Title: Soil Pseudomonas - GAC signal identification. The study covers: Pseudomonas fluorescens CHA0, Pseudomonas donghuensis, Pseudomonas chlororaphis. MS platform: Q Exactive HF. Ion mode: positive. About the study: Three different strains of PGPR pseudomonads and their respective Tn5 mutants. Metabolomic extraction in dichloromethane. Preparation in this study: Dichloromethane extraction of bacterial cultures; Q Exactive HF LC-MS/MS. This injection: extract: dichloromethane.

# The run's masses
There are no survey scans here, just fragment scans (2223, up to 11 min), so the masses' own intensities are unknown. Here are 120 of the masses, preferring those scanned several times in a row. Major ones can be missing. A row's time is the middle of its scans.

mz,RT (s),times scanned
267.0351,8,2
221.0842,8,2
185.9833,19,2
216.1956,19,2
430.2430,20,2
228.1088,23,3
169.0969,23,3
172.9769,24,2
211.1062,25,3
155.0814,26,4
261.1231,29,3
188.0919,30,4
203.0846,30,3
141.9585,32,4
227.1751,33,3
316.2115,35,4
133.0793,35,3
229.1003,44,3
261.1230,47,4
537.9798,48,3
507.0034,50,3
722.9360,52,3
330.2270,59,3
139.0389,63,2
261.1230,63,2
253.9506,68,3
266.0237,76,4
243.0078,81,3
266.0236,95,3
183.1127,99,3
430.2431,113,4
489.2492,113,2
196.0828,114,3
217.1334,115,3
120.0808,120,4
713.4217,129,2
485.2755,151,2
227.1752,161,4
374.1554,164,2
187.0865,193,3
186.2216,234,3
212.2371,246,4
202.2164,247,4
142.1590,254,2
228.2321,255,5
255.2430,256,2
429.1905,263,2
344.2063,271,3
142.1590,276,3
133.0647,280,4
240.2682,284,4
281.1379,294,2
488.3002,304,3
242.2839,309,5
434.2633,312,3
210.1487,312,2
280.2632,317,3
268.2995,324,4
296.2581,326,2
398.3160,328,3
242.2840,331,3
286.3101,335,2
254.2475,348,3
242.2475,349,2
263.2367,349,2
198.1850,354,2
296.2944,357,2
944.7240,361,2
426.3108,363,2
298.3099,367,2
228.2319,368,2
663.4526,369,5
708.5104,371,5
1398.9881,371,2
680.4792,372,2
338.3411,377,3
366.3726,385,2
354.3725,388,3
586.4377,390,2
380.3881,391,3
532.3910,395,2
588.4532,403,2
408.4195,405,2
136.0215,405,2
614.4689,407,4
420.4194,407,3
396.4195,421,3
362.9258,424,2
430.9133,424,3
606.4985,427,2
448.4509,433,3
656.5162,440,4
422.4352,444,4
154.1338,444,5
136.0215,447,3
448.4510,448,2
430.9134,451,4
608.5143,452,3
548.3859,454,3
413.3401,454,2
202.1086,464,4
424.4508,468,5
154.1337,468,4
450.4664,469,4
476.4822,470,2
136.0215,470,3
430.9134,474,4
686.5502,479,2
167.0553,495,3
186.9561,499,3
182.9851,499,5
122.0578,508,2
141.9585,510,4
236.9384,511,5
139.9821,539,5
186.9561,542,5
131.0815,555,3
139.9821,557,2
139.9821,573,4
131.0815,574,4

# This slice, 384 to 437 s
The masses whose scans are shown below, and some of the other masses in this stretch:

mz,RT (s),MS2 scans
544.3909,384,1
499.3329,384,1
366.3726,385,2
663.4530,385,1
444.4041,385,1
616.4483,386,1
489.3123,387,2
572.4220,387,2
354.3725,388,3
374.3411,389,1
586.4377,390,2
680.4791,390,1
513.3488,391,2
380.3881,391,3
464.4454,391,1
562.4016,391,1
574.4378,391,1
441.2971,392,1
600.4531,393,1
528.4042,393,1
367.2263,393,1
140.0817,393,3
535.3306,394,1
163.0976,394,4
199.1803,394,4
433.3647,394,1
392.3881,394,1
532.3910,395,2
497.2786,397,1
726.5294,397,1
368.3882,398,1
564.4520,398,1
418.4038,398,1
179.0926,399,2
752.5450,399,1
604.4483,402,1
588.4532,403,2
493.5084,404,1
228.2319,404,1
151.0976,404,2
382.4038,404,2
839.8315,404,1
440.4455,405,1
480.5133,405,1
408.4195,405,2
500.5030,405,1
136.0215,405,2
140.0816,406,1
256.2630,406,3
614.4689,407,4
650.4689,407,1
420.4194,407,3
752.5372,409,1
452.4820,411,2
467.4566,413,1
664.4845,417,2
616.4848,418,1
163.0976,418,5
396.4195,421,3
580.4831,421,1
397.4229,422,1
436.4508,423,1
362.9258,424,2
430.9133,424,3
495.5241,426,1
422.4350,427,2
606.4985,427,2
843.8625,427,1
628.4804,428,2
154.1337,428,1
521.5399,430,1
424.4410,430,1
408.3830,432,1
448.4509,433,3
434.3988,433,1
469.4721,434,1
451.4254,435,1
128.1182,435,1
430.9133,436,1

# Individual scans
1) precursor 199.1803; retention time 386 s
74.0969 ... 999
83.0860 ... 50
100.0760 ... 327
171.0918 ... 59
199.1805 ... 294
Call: Ion C11H23N2O+, likely [M+H]+ of C11H22N2O; structure open. Class: Organic carbonic acids and derivatives.
Assigned peaks: 74.0969 = C4H12N+; 83.0860 = C6H11+; 100.0760 = C5H10NO+ (C6H13N lost); 199.1805 = C11H23N2O+ precursor
Structure candidates for C11H22N2O [M+H]+, most likely first: 3-cyclohexyl-1,1-diethylurea, CCN(CC)C(=O)NC1CCCCC1, p=0.20; not listed, p=0.80

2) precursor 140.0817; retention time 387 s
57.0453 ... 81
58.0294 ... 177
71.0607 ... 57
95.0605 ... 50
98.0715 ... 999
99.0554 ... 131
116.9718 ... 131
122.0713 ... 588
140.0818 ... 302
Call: Composition C6H10N3O+; not identified further.
Assigned peaks: 57.0453 = C2H5N2+ (C4H5NO lost); 58.0294 = C2H4NO+ (C4H6N2 lost); 71.0607 = C3H7N2+ (C3H3NO lost); 95.0605 = C5H7N2+ (CH3NO lost); 98.0715 = C4H8N3+ (C2H2O lost); 99.0554 = C4H7N2O+ (C2H3N lost); 122.0713 = C6H8N3+ (H2O lost); 140.0818 = C6H10N3O+ precursor

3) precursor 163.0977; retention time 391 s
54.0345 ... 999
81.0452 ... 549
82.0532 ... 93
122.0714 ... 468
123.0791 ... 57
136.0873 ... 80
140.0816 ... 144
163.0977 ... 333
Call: Composition C8H11N4+; not identified further.
Assigned peaks: 54.0345 = C3H4N+; 81.0452 = C4H5N2+ (C4H6N2 lost); 122.0714 = C6H8N3+ (C2H3N lost); 136.0873 = C7H10N3+ (HCN lost); 163.0977 = C8H11N4+ precursor

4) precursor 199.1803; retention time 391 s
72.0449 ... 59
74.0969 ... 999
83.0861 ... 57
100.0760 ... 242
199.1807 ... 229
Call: Ion C11H23N2O+, likely [M+H]+ of C11H22N2O; structure open. Class: Organic carbonic acids and derivatives.
Assigned peaks: 72.0449 = C3H6NO+; 74.0969 = C4H12N+; 83.0861 = C6H11+; 100.0760 = C5H10NO+ (C6H13N lost); 199.1807 = C11H23N2O+ precursor
Structure candidates for C11H22N2O [M+H]+, most likely first: 3-cyclohexyl-1,1-diethylurea, CCN(CC)C(=O)NC1CCCCC1, p=0.20; not listed, p=0.80

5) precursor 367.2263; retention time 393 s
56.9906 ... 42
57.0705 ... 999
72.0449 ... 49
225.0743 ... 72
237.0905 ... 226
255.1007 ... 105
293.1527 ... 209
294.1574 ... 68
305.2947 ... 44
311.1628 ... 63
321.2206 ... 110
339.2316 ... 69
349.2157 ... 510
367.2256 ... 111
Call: Composition C24H31O3+; not identified further.
Assigned peaks: 57.0705 = C4H9+; 237.0905 = C16H13O2+; 321.2206 = C23H29O+ (CH2O2 lost); 339.2316 = C23H31O2+ (CO lost); 349.2157 = C24H29O2+ (H2O lost); 367.2256 = C24H31O3+ precursor

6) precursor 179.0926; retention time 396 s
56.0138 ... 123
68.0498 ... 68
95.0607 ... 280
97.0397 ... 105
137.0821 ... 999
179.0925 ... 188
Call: Ion C8H11N4O+, likely [M+H]+ of C8H10N4O; structure open.
Assigned peaks: 56.0138 = C2H2NO+; 68.0498 = C4H6N+; 95.0607 = C5H7N2+ (C3H4N2O lost); 97.0397 = C4H5N2O+ (C4H6N2 lost); 137.0821 = C6H9N4+ (C2H2O lost); 179.0925 = C8H11N4O+ precursor

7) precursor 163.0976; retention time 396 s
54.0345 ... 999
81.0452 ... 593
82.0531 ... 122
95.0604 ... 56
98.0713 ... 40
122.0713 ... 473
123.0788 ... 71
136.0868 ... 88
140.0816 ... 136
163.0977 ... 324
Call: Composition C8H11N4+; not identified further.
Assigned peaks: 54.0345 = C3H4N+; 81.0452 = C4H5N2+ (C4H6N2 lost); 95.0604 = C5H7N2+ (C3H4N2 lost); 98.0713 = C4H8N3+ (C4H3N lost); 122.0713 = C6H8N3+ (C2H3N lost); 136.0868 = C7H10N3+ (HCN lost); 163.0977 = C8H11N4+ precursor

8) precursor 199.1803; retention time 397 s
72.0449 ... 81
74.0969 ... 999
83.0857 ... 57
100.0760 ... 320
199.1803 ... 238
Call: Ion C11H23N2O+, likely [M+H]+ of C11H22N2O; structure open.
Assigned peaks: 72.0449 = C3H6NO+; 74.0969 = C4H12N+; 83.0857 = C6H11+; 100.0760 = C5H10NO+ (C6H13N lost); 199.1803 = C11H23N2O+ precursor
Structure candidates for C11H22N2O [M+H]+, most likely first: 3-cyclohexyl-1,1-diethylurea, CCN(CC)C(=O)NC1CCCCC1, p=0.20; not listed, p=0.80

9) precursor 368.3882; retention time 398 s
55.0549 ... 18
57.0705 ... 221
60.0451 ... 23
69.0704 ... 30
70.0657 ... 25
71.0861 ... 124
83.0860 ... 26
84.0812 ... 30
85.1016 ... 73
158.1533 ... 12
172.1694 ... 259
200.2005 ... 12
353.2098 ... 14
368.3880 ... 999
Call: Ion C24H50NO+, likely [M+H]+ of C24H49NO; structure open.
Assigned peaks: 55.0549 = C4H7+; 57.0705 = C4H9+; 60.0451 = C2H6NO+; 69.0704 = C5H9+; 70.0657 = C4H8N+; 71.0861 = C5H11+; 83.0860 = C6H11+; 84.0812 = C5H10N+; 85.1016 = C6H13+; 158.1533 = C9H20NO+; 172.1694 = C10H22NO+; 200.2005 = C12H26NO+; 368.3880 = C24H50NO+ precursor

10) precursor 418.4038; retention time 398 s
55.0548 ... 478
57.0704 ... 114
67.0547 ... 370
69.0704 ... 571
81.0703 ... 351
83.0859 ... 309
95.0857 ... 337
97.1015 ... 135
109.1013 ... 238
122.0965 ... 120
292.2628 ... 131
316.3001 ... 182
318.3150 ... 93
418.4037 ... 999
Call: Composition C28H52NO+; not identified further.
Assigned peaks: 55.0548 = C4H7+; 57.0704 = C4H9+; 67.0547 = C5H7+; 69.0704 = C5H9+; 81.0703 = C6H9+; 83.0859 = C6H11+; 95.0857 = C7H11+; 97.1015 = C7H13+; 109.1013 = C8H13+; 122.0965 = C8H12N+; 292.2628 = C19H34NO+; 316.3001 = C22H38N+; 318.3150 = C22H40N+; 418.4037 = C28H52NO+ precursor

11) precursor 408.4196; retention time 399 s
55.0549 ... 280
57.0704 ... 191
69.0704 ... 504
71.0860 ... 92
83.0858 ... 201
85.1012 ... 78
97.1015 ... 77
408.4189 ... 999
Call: Composition C27H54NO+; not identified further.
Assigned peaks: 55.0549 = C4H7+; 57.0704 = C4H9+; 69.0704 = C5H9+; 71.0860 = C5H11+; 83.0858 = C6H11+; 85.1012 = C6H13+; 97.1015 = C7H13+; 408.4189 = C27H54NO+ precursor

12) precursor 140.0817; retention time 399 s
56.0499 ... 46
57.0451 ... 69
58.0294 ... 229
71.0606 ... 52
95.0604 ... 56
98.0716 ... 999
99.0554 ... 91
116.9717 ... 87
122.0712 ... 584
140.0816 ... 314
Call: Ion C6H10N3O+, likely [M+H]+ of C6H9N3O; structure open. Class: Organonitrogen compounds.
Assigned peaks: 56.0499 = C3H6N+ (C3H4N2O lost); 57.0451 = C2H5N2+ (C4H5NO lost); 58.0294 = C2H4NO+ (C4H6N2 lost); 71.0606 = C3H7N2+ (C3H3NO lost); 95.0604 = C5H7N2+ (CH3NO lost); 98.0716 = C4H8N3+ (C2H2O lost); 99.0554 = C4H7N2O+ (C2H3N lost); 122.0712 = C6H8N3+ (H2O lost); 140.0816 = C6H10N3O+ precursor
Structure candidates for C6H9N3O [M+H]+, most likely first: N-(1-methylpyrazol-4-yl)acetamide, CC(=O)Nc1cnn(C)c1, p=0.07; N-(2-methyl-1H-imidazol-5-yl)acetamide, CC(=O)Nc1cnc(C)[nH]1, p=0.06; not listed, p=0.87

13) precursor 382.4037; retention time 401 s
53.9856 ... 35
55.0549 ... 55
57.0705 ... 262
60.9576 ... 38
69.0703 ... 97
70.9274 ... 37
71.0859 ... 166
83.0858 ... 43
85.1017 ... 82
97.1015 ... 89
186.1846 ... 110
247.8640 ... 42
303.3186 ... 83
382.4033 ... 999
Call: Ion C25H52NO+, likely [M+H]+ of C25H51NO; structure open.
Assigned peaks: 55.0549 = C4H7+; 57.0705 = C4H9+; 69.0703 = C5H9+; 71.0859 = C5H11+; 83.0858 = C6H11+; 85.1017 = C6H13+; 97.1015 = C7H13+; 186.1846 = C11H24NO+; 382.4033 = C25H52NO+ precursor

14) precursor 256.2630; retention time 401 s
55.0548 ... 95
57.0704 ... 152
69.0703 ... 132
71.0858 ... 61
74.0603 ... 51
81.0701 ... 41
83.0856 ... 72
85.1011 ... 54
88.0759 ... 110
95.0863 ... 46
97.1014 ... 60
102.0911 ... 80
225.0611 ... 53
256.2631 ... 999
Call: Composition C16H34NO+; not identified further.
Assigned peaks: 55.0548 = C4H7+; 57.0704 = C4H9+; 69.0703 = C5H9+; 71.0858 = C5H11+; 74.0603 = C3H8NO+; 81.0701 = C6H9+; 83.0856 = C6H11+; 85.1011 = C6H13+; 88.0759 = C4H10NO+; 95.0863 = C7H11+; 97.1014 = C7H13+; 102.0911 = C5H12NO+; 256.2631 = C16H34NO+ precursor

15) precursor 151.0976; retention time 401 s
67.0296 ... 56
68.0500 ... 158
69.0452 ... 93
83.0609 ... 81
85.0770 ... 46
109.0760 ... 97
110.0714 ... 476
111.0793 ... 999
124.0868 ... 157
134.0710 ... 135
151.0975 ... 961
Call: Composition C7H11N4+; not identified further.
Assigned peaks: 67.0296 = C3H3N2+ (C4H8N2 lost); 68.0500 = C4H6N+ (C3H5N3 lost); 69.0452 = C3H5N2+ (C4H6N2 lost); 83.0609 = C4H7N2+ (C3H4N2 lost); 85.0770 = C4H9N2+ (C3H2N2 lost); 109.0760 = C6H9N2+ (CH2N2 lost); 110.0714 = C5H8N3+ (C2H3N lost); 124.0868 = C6H10N3+ (HCN lost); 134.0710 = C7H8N3+ (NH3 lost); 151.0975 = C7H11N4+ precursor

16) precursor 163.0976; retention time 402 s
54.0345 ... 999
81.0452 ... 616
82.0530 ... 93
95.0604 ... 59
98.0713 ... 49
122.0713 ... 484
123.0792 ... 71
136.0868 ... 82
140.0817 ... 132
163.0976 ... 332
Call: Composition C8H11N4+; not identified further.
Assigned peaks: 54.0345 = C3H4N+; 81.0452 = C4H5N2+ (C4H6N2 lost); 95.0604 = C5H7N2+ (C3H4N2 lost); 98.0713 = C4H8N3+ (C4H3N lost); 122.0713 = C6H8N3+ (C2H3N lost); 136.0868 = C7H10N3+ (HCN lost); 163.0976 = C8H11N4+ precursor

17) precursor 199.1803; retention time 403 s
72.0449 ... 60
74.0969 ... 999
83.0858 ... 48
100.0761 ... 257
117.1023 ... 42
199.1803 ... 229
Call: Ion C11H23N2O+, likely [M+H]+ of C11H22N2O; structure open. Class: Organic carbonic acids and derivatives.
Assigned peaks: 72.0449 = C3H6NO+; 74.0969 = C4H12N+; 83.0858 = C6H11+; 100.0761 = C5H10NO+ (C6H13N lost); 117.1023 = C5H13N2O+ (C6H10 lost); 199.1803 = C11H23N2O+ precursor
Structure candidates for C11H22N2O [M+H]+, most likely first: 3-cyclohexyl-1,1-diethylurea, CCN(CC)C(=O)NC1CCCCC1, p=0.20; not listed, p=0.80

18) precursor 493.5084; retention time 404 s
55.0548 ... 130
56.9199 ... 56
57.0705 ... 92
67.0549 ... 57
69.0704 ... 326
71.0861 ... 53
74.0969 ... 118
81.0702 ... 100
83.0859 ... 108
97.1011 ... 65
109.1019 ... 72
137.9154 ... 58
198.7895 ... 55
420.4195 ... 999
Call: Composition C32H65N2O+; not identified further. This ion alone may not settle the call.
Assigned peaks: 55.0548 = C4H7+; 57.0705 = C4H9+; 67.0549 = C5H7+; 69.0704 = C5H9+; 71.0861 = C5H11+; 74.0969 = C4H12N+; 81.0702 = C6H9+; 83.0859 = C6H11+; 97.1011 = C7H13+; 109.1019 = C8H13+; 420.4195 = C28H54NO+ (C4H11N lost)

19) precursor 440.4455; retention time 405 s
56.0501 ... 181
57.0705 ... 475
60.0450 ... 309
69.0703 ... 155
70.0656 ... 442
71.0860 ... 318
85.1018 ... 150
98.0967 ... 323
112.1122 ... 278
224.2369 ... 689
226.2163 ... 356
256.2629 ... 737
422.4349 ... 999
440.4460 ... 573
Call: Composition C28H58NO2+; not identified further.
Assigned peaks: 56.0501 = C3H6N+; 57.0705 = C4H9+; 60.0450 = C2H6NO+; 69.0703 = C5H9+; 70.0656 = C4H8N+; 71.0860 = C5H11+; 85.1018 = C6H13+; 98.0967 = C6H12N+; 112.1122 = C7H14N+; 224.2369 = C15H30N+; 226.2163 = C14H28NO+; 256.2629 = C16H34NO+; 422.4349 = C28H56NO+ (H2O lost); 440.4460 = C28H58NO2+ precursor

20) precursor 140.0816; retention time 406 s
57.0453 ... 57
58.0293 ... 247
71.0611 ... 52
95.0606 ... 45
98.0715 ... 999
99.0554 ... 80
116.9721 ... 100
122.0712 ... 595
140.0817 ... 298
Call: Ion C6H10N3O+, likely [M+H]+ of C6H9N3O; structure open. Class: Organonitrogen compounds.
Assigned peaks: 57.0453 = C2H5N2+ (C4H5NO lost); 58.0293 = C2H4NO+ (C4H6N2 lost); 71.0611 = C3H7N2+ (C3H3NO lost); 95.0606 = C5H7N2+ (CH3NO lost); 98.0715 = C4H8N3+ (C2H2O lost); 99.0554 = C4H7N2O+ (C2H3N lost); 122.0712 = C6H8N3+ (H2O lost); 140.0817 = C6H10N3O+ precursor
Structure candidates for C6H9N3O [M+H]+, most likely first: N-(1-methylpyrazol-4-yl)acetamide, CC(=O)Nc1cnn(C)c1, p=0.07; N-(2-methyl-1H-imidazol-5-yl)acetamide, CC(=O)Nc1cnc(C)[nH]1, p=0.06; not listed, p=0.87

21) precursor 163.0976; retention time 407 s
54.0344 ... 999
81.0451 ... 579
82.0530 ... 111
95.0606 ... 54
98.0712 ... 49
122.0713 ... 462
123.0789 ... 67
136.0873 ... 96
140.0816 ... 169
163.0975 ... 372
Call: Composition C8H11N4+; not identified further.
Assigned peaks: 54.0344 = C3H4N+; 81.0451 = C4H5N2+ (C4H6N2 lost); 95.0606 = C5H7N2+ (C3H4N2 lost); 98.0712 = C4H8N3+ (C4H3N lost); 122.0713 = C6H8N3+ (C2H3N lost); 136.0873 = C7H10N3+ (HCN lost); 163.0975 = C8H11N4+ precursor

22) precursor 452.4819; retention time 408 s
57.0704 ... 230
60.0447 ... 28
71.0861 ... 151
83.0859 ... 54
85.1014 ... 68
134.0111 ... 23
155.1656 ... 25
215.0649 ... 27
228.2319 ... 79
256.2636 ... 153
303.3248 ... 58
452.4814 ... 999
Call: Ion C30H62NO+, likely [M+H]+ of C30H61NO; structure open.
Assigned peaks: 57.0704 = C4H9+; 60.0447 = C2H6NO+; 71.0861 = C5H11+; 83.0859 = C6H11+; 85.1014 = C6H13+; 228.2319 = C14H30NO+; 256.2636 = C16H34NO+; 452.4814 = C30H62NO+ precursor
Structure candidates for C30H61NO [M+H]+, most likely first: N,N-di(tetradecyl)acetamide, CCCCCCCCCCCCCCN(CCCCCCCCCCCCCC)C(C)=O, p=0.07; N-pentadecyl-N-tetradecylformamide, CCCCCCCCCCCCCCCN(C=O)CCCCCCCCCCCCCC, p=0.04; N-tetradecylhexadecanamide, CCCCCCCCCCCCCCCC(=O)NCCCCCCCCCCCCCC, p=0.04; not listed, p=0.85

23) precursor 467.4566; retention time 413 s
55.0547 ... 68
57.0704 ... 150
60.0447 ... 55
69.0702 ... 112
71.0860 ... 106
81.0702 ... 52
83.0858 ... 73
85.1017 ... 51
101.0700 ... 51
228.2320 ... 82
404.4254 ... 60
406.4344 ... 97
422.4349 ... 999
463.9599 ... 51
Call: Composition C29H59N2O2+; not identified further.
Assigned peaks: 55.0547 = C4H7+; 57.0704 = C4H9+; 60.0447 = C2H6NO+; 69.0702 = C5H9+; 71.0860 = C5H11+; 81.0702 = C6H9+; 83.0858 = C6H11+; 85.1017 = C6H13+; 101.0700 = C4H9N2O+; 228.2320 = C14H30NO+; 404.4254 = C28H54N+ (CH5NO2 lost); 422.4349 = C28H56NO+ (CH3NO lost)

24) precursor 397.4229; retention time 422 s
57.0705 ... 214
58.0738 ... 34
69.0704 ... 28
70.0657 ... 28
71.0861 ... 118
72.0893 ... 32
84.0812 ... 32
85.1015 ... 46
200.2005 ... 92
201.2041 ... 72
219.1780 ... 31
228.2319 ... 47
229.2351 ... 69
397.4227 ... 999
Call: Ion formula probably C26H54NO+. The selected precursor is its M+1 isotope peak.

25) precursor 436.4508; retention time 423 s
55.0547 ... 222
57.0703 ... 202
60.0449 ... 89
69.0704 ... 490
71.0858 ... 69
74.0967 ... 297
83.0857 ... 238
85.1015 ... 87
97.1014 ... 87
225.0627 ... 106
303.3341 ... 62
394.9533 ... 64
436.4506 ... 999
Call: Composition C29H58NO+; not identified further.
Assigned peaks: 55.0547 = C4H7+; 57.0703 = C4H9+; 60.0449 = C2H6NO+; 69.0704 = C5H9+; 71.0858 = C5H11+; 74.0967 = C4H12N+; 83.0857 = C6H11+; 85.1015 = C6H13+; 97.1014 = C7H13+; 436.4506 = C29H58NO+ precursor

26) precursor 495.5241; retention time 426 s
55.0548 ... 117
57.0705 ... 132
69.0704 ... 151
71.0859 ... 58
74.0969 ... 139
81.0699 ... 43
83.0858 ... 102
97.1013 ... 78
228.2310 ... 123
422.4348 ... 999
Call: Composition C32H67N2O+; not identified further.
Assigned peaks: 55.0548 = C4H7+; 57.0705 = C4H9+; 69.0704 = C5H9+; 71.0859 = C5H11+; 74.0969 = C4H12N+; 81.0699 = C6H9+; 83.0858 = C6H11+; 97.1013 = C7H13+; 422.4348 = C28H56NO+ (C4H11N lost)

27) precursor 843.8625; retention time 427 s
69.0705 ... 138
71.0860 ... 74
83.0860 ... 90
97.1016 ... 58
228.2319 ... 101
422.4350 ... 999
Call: Possibly a dimer of the ion at 422.4350. By mass alone: 97.1016 C7H13+, 83.0860 C6H11+, 71.0860 C5H11+. No formula scored well. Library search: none.

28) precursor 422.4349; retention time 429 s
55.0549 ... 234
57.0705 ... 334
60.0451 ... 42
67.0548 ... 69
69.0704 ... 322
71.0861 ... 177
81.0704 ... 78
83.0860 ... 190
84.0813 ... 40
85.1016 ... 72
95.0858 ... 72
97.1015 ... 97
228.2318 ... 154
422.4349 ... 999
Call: Composition C28H56NO+; not identified further.
Assigned peaks: 55.0549 = C4H7+; 57.0705 = C4H9+; 60.0451 = C2H6NO+; 67.0548 = C5H7+; 69.0704 = C5H9+; 71.0861 = C5H11+; 81.0704 = C6H9+; 83.0860 = C6H11+; 84.0813 = C5H10N+; 85.1016 = C6H13+; 95.0858 = C7H11+; 97.1015 = C7H13+; 228.2318 = C14H30NO+; 422.4349 = C28H56NO+ precursor

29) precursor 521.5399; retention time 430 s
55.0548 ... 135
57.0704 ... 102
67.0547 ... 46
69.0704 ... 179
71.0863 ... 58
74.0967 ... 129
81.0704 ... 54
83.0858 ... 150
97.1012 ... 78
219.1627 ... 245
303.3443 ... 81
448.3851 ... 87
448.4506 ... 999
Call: Formula candidates: C34H69N2O+ 0.68. If right, neutral C34H68N2O, [M+H]+. If C34H69N2O+: assigned ions: 448.4506 C30H58NO+, 97.1012 C7H13+, 83.0858 C6H11+, 81.0704 C6H9+, 74.0967 C4H12N+, 71.0863 C5H11+, 69.0704 C5H9+, 67.0547 C5H7+, 57.0704 C4H9+, 55.0548 C4H7+. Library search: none.

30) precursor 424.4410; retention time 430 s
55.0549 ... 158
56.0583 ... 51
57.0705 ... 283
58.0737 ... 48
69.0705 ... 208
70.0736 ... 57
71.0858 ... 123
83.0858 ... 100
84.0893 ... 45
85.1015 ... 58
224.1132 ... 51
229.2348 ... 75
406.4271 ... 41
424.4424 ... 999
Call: By mass alone: 85.1015 C6H13+, 83.0858 C6H11+, 71.0858 C5H11+. No formula scored well. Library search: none.

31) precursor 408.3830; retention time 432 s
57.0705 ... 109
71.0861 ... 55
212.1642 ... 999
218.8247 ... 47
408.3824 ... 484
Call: Composition C26H50NO2+; not identified further.
Assigned peaks: 57.0705 = C4H9+; 71.0861 = C5H11+; 212.1642 = C12H22NO2+; 408.3824 = C26H50NO2+ precursor

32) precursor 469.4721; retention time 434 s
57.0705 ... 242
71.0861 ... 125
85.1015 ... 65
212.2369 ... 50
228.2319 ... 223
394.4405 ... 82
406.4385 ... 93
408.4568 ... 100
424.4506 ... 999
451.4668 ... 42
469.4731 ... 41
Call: Ion C29H61N2O2+, likely [M+H]+ of C29H60N2O2; structure open. Class: Carboxylic acids and derivatives.
Assigned peaks: 57.0705 = C4H9+; 71.0861 = C5H11+; 85.1015 = C6H13+; 212.2369 = C14H30N+; 228.2319 = C14H30NO+; 394.4405 = C27H56N+ (C2H5NO2 lost); 408.4568 = C28H58N+ (CH3NO2 lost); 424.4506 = C28H58NO+ (CH3NO lost); 469.4731 = C29H61N2O2+ precursor

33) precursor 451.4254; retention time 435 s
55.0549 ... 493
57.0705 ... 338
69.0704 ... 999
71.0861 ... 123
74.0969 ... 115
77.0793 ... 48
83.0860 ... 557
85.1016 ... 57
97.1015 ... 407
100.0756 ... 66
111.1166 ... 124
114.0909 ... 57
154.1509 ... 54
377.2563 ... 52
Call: Ion formula probably C28H55N2O2+.
Assigned peaks: 55.0549 = C4H7+; 57.0705 = C4H9+; 69.0704 = C5H9+; 71.0861 = C5H11+; 74.0969 = C4H12N+; 83.0860 = C6H11+; 85.1016 = C6H13+; 97.1015 = C7H13+; 100.0756 = C5H10NO+; 111.1166 = C8H15+; 114.0909 = C6H12NO+

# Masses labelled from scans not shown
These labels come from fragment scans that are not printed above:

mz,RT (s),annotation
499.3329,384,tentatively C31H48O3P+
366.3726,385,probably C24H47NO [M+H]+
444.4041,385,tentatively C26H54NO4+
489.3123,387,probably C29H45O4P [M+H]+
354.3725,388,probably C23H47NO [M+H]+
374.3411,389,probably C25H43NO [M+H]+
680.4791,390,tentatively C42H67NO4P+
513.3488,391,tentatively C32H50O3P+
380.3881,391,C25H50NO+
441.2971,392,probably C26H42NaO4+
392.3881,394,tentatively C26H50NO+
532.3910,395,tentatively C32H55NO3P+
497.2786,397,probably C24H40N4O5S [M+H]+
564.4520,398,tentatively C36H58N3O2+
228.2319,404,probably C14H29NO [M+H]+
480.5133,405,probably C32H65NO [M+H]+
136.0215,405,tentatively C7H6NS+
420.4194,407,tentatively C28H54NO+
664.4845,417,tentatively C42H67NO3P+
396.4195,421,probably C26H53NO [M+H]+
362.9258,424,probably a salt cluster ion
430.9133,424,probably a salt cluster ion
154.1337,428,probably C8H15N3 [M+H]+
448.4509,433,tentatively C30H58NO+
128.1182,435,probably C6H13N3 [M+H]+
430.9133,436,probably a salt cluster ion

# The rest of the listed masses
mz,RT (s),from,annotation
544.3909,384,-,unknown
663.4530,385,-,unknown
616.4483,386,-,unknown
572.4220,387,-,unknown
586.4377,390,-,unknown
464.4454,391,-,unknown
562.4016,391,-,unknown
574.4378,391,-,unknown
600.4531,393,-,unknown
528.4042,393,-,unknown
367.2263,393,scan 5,C24H31O3+
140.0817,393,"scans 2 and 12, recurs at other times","probably C6H9N3O [M+H]+ (perhaps background, or a peak's tail)"
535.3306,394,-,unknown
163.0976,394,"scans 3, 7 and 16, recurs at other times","C8H11N4+ (perhaps background, or a peak's tail)"
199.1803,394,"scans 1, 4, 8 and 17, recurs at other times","probably C11H22N2O [M+H]+ (perhaps background, or a peak's tail)"
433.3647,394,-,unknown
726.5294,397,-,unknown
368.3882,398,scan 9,probably C24H49NO [M+H]+
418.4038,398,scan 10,C28H52NO+
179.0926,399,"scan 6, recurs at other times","probably C8H10N4O [M+H]+ (perhaps background, or a peak's tail)"
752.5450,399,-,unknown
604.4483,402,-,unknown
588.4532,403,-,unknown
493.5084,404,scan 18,probably C32H65N2O+
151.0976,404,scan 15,C7H11N4+
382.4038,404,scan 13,probably C25H51NO [M+H]+
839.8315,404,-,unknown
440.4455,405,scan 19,C28H58NO2+
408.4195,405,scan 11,C27H54NO+
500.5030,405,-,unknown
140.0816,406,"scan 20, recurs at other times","probably C6H9N3O [M+H]+ (perhaps background, or a peak's tail)"
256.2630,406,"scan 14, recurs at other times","C16H34NO+ (perhaps background, or a peak's tail)"
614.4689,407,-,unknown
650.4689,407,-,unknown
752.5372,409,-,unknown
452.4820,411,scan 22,probably C30H61NO [M+H]+
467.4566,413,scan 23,C29H59N2O2+
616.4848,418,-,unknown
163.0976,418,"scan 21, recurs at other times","C8H11N4+ (perhaps background, or a peak's tail)"
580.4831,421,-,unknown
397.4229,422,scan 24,perhaps an isotope peak of C26H54NO+
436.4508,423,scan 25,C29H58NO+
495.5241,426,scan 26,C32H67N2O+
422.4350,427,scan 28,C28H56NO+
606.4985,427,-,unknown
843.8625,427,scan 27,unknown
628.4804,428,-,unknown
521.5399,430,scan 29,unknown
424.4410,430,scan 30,unknown
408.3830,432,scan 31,C26H50NO2+
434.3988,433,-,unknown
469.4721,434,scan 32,probably C29H60N2O2 [M+H]+
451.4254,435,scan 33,tentatively C28H55N2O2+